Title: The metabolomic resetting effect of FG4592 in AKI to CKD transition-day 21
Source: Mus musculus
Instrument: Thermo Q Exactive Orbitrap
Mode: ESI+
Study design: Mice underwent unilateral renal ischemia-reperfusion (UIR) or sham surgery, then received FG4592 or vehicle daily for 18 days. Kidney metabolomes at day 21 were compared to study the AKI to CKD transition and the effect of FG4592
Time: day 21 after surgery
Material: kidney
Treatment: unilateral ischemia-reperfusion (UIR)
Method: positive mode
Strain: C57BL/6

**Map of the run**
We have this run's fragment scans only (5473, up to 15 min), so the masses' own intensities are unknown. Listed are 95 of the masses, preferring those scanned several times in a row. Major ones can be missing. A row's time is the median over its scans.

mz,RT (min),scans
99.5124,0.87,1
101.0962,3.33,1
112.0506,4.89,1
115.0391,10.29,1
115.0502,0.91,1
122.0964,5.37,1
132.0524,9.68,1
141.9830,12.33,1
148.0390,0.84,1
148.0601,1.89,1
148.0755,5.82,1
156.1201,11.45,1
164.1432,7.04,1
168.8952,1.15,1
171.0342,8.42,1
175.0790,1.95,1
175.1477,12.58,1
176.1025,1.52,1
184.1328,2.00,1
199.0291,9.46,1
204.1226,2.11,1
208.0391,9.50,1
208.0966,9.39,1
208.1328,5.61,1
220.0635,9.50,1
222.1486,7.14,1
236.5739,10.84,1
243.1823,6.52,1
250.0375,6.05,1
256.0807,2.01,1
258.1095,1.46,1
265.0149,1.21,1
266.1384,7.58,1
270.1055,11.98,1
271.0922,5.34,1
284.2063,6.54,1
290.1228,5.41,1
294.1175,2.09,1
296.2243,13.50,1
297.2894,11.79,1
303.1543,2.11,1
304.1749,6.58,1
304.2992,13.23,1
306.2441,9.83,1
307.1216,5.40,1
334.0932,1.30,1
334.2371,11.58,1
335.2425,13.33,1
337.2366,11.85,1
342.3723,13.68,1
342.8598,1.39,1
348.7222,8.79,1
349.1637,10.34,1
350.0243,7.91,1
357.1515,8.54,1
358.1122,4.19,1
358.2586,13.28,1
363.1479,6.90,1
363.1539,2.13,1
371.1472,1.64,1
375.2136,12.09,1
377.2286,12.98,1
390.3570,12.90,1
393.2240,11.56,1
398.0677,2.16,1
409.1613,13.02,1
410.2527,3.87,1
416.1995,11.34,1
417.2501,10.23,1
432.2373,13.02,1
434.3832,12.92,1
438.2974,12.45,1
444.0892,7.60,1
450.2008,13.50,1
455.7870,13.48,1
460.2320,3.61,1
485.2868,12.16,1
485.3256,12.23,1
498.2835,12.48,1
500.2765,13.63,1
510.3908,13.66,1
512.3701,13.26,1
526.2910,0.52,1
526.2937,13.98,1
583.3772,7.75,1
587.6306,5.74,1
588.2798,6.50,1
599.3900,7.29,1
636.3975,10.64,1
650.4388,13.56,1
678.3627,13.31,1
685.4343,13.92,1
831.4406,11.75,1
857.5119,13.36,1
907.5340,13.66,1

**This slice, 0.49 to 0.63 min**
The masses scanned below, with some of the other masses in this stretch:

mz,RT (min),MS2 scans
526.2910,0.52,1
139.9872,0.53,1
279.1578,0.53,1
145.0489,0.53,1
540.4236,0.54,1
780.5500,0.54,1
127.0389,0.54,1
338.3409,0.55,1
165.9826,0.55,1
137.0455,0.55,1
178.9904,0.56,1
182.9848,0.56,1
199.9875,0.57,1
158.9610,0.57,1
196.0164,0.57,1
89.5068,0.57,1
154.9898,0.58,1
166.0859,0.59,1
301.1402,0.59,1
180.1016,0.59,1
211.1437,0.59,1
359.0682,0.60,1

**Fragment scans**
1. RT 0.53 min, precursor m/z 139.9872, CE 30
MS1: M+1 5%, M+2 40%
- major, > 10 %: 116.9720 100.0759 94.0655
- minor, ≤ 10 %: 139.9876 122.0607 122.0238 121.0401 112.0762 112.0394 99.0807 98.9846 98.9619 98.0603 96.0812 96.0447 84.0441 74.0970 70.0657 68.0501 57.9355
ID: No formula scored well. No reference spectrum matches.

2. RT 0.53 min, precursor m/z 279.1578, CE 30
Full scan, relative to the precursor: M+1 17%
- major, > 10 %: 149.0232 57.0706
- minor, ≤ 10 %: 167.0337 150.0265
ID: Tentatively Dibutyl phthalate, CCCCOC(=O)c1ccccc1C(=O)OCCCC or a related isomer (C16H22O4, [M+H]+). Confidence 0.55. Class: Benzene and substituted derivatives.
Peak formulas, by exact mass: m/z 149.0232 C8H5O3+; m/z 57.0706 C4H9+

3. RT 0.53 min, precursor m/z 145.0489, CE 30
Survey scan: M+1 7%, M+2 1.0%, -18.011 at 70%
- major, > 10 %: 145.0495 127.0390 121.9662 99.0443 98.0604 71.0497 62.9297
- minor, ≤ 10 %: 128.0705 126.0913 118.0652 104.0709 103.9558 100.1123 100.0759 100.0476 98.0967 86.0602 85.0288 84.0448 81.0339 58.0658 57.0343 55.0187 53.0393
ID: Ion formula C6H9O4+; adduct and structure open.

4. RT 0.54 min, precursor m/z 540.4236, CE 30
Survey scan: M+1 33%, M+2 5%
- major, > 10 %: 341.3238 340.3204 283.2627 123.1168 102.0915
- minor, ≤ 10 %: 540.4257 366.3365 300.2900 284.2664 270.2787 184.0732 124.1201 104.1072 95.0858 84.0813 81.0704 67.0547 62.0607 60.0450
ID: Likely formula C31H57NO6 ([M+H]+, ion C31H58NO6+). Confidence 0.80. Class: Fatty Acyls.
Peak formulas, by exact mass: m/z 540.4257 C31H58NO6+ precursor; m/z 340.3204 C21H42NO2+; m/z 283.2627 C18H35O2+; m/z 270.2787 C17H36NO+; m/z 123.1168 C9H15+; m/z 102.0915 C5H12NO+; m/z 81.0704 C6H9+
Structure candidates for C31H57NO6 [M+H]+, most likely first: CCCCCCCCCCCCCCCC(=O)OCCN1C(C)(C)CC(OC(=O)CCC(=O)O)CC1(C)C (in silico) (0.23); not listed (0.77)

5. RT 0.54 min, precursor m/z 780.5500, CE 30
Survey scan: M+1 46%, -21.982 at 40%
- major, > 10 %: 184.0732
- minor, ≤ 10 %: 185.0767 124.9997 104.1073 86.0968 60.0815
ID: Ion formula C42H80NNaO8P+; adduct and structure open. Confidence 0.98. Class: Glycerophospholipids. Another ion of the same compound would help confirm this.
Peak formulas, by exact mass: m/z 86.0968 C5H12N+

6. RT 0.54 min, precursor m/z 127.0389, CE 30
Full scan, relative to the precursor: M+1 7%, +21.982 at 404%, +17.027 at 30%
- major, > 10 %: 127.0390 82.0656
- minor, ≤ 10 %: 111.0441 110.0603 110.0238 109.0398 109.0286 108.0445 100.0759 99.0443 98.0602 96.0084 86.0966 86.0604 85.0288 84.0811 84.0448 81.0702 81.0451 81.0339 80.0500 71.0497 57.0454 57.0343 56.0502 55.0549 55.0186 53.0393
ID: Tentative composition C6H7O3+.

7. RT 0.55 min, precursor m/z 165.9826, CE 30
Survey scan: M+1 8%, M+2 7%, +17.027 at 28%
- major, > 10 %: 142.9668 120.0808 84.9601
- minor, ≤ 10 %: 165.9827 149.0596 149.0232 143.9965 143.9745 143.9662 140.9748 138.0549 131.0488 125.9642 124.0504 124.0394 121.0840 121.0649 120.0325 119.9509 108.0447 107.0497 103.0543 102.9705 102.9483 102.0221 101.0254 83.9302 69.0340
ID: Probably not a sample metabolite as such: chromium adduct ion, CrC4H6N2O2+. Confidence 0.56.

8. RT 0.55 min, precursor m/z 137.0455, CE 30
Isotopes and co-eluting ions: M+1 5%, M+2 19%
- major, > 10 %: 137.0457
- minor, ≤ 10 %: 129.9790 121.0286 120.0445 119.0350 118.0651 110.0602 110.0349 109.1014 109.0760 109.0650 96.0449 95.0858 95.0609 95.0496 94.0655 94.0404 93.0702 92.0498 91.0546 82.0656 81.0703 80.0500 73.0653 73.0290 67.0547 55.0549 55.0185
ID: Ion formula C5H5N4O+; adduct and structure open.

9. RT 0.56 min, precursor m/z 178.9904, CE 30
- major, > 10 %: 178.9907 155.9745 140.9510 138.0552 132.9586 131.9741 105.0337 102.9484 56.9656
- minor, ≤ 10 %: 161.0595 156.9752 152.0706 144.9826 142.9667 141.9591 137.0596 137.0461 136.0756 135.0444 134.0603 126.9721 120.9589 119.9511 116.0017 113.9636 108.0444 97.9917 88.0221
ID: No formula scored well. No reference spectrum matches. The spectrum may be mixed.

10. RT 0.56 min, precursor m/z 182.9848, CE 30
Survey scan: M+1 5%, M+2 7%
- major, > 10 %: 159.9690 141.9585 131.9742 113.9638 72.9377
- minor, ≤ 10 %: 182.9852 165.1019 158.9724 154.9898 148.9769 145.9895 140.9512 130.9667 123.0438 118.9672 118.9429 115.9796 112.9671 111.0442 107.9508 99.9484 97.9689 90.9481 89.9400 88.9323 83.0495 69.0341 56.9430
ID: Likely inorganic or metal-containing ion. Confidence 0.80.

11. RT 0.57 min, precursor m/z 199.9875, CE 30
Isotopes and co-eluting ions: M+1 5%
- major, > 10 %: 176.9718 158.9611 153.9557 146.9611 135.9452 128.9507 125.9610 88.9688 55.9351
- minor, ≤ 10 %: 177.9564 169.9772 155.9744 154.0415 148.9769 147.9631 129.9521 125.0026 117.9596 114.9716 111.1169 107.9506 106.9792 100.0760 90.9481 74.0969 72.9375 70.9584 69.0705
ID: Likely inorganic or metal-containing ion. Confidence 0.80.

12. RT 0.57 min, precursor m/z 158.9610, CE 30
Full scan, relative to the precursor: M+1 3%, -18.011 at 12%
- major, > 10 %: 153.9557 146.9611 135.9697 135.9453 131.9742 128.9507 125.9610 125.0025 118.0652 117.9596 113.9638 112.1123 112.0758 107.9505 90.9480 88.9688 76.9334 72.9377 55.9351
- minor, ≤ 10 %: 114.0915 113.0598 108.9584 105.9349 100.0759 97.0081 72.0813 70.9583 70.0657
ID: Likely inorganic or metal-containing ion. Confidence 0.80.

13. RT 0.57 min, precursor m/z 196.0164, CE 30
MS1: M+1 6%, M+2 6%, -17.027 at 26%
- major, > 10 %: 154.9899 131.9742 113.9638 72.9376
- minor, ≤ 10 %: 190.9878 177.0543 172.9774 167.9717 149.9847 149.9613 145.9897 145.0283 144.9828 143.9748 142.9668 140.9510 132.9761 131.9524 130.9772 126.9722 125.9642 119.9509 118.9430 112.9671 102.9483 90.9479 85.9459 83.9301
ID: Likely inorganic or metal-containing ion. Confidence 0.80.

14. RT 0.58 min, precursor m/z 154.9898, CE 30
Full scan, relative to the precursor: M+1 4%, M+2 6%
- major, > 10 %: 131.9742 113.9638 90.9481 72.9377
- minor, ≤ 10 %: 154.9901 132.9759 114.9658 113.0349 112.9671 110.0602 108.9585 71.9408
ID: Likely inorganic or metal-containing ion. Confidence 0.80.

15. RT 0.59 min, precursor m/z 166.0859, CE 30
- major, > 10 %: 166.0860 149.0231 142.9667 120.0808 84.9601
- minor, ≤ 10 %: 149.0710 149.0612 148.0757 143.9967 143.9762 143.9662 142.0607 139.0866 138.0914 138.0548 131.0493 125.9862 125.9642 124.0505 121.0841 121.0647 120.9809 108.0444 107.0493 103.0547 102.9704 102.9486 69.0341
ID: Likely Phenylalanine, NC(Cc1ccccc1)C(=O)O (C9H11NO2, [M+H]+). Confidence 0.85. The spectrum may be mixed.
Peak formulas, by exact mass: m/z 166.0860 C9H12NO2+ precursor; m/z 120.0808 C8H10N+ phenylalanine immonium
Structure candidates for C9H11NO2 [M+H]+, most likely first: Phenylalanine, NC(Cc1ccccc1)C(=O)O (0.85); not listed (0.15)

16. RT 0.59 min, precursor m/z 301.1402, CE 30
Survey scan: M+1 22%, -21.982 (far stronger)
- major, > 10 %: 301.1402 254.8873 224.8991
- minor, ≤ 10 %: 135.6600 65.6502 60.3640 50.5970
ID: Tentative composition C16H22NaO4+. A better scan would help confirm this.

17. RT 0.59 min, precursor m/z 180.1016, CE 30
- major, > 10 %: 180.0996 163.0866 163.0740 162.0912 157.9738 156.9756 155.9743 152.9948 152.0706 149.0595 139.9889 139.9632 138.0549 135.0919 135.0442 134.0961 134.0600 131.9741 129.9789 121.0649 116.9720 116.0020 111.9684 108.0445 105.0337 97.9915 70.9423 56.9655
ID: Losses from the precursor: C2H4 to 152.0706, C2H7N to 135.0442, C2H6O to 134.0600. Fragments with one fitting formula: 152.0706 C8H10NO2+, 138.0549 C7H8NO2+, 135.0919 C8H11N2+, 134.0961 C9H12N+, 121.0649 C8H9O+, 108.0445 C6H6NO+. No formula scored well. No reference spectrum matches. The spectrum may be mixed.

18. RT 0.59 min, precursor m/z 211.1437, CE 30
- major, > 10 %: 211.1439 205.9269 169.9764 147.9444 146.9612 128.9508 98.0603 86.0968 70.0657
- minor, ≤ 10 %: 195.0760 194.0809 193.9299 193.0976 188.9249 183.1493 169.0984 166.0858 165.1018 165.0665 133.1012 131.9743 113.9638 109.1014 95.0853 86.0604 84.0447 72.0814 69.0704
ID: Tentative composition C11H19N2O2+. The spectrum may be mixed.

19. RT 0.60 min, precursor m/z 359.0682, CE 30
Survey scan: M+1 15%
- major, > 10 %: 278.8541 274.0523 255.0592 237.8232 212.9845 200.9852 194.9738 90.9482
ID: Likely inorganic or metal-containing ion. Confidence 0.65.

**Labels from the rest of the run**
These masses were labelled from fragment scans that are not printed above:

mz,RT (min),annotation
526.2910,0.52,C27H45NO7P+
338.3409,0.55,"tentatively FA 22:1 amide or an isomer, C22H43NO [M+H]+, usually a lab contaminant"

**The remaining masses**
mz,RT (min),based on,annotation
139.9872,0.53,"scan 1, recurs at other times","unlabelled (perhaps background, or a peak's tail)"
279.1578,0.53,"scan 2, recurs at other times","tentatively Dibutyl phthalate or an isomer, C16H22O4 [M+H]+, usually a lab contaminant (perhaps background, or a peak's tail)"
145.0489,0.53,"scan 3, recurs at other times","probably C6H9O4+ (perhaps background, or a peak's tail)"
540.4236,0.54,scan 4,probably C31H57NO6 [M+H]+
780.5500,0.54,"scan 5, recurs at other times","probably C42H80NNaO8P+ (perhaps background, or a peak's tail)"
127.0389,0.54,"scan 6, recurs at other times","tentatively C6H7O3+ (perhaps background, or a peak's tail)"
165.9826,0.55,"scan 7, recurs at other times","probably a chromium adduct ion (perhaps background, or a peak's tail)"
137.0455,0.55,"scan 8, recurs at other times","probably C5H5N4O+ (perhaps background, or a peak's tail)"
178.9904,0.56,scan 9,unlabelled
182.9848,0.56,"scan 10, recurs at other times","probably an inorganic or metal-containing ion (perhaps background, or a peak's tail)"
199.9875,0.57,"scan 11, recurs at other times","probably an inorganic or metal-containing ion (perhaps background, or a peak's tail)"
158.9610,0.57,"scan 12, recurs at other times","probably an inorganic or metal-containing ion (perhaps background, or a peak's tail)"
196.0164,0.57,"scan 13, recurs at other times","probably an inorganic or metal-containing ion (perhaps background, or a peak's tail)"
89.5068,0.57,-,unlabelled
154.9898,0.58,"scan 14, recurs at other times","probably an inorganic or metal-containing ion (perhaps background, or a peak's tail)"
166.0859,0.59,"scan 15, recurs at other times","likely Phenylalanine, C9H11NO2 [M+H]+ (the spectrum may be mixed) (perhaps background, or a peak's tail)"
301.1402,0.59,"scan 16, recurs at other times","tentatively C16H22NaO4+ (perhaps background, or a peak's tail)"
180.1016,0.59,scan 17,unlabelled
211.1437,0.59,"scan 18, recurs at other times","tentatively C11H19N2O2+ (the spectrum may be mixed) (perhaps background, or a peak's tail)"
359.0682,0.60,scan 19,probably an inorganic or metal-containing ion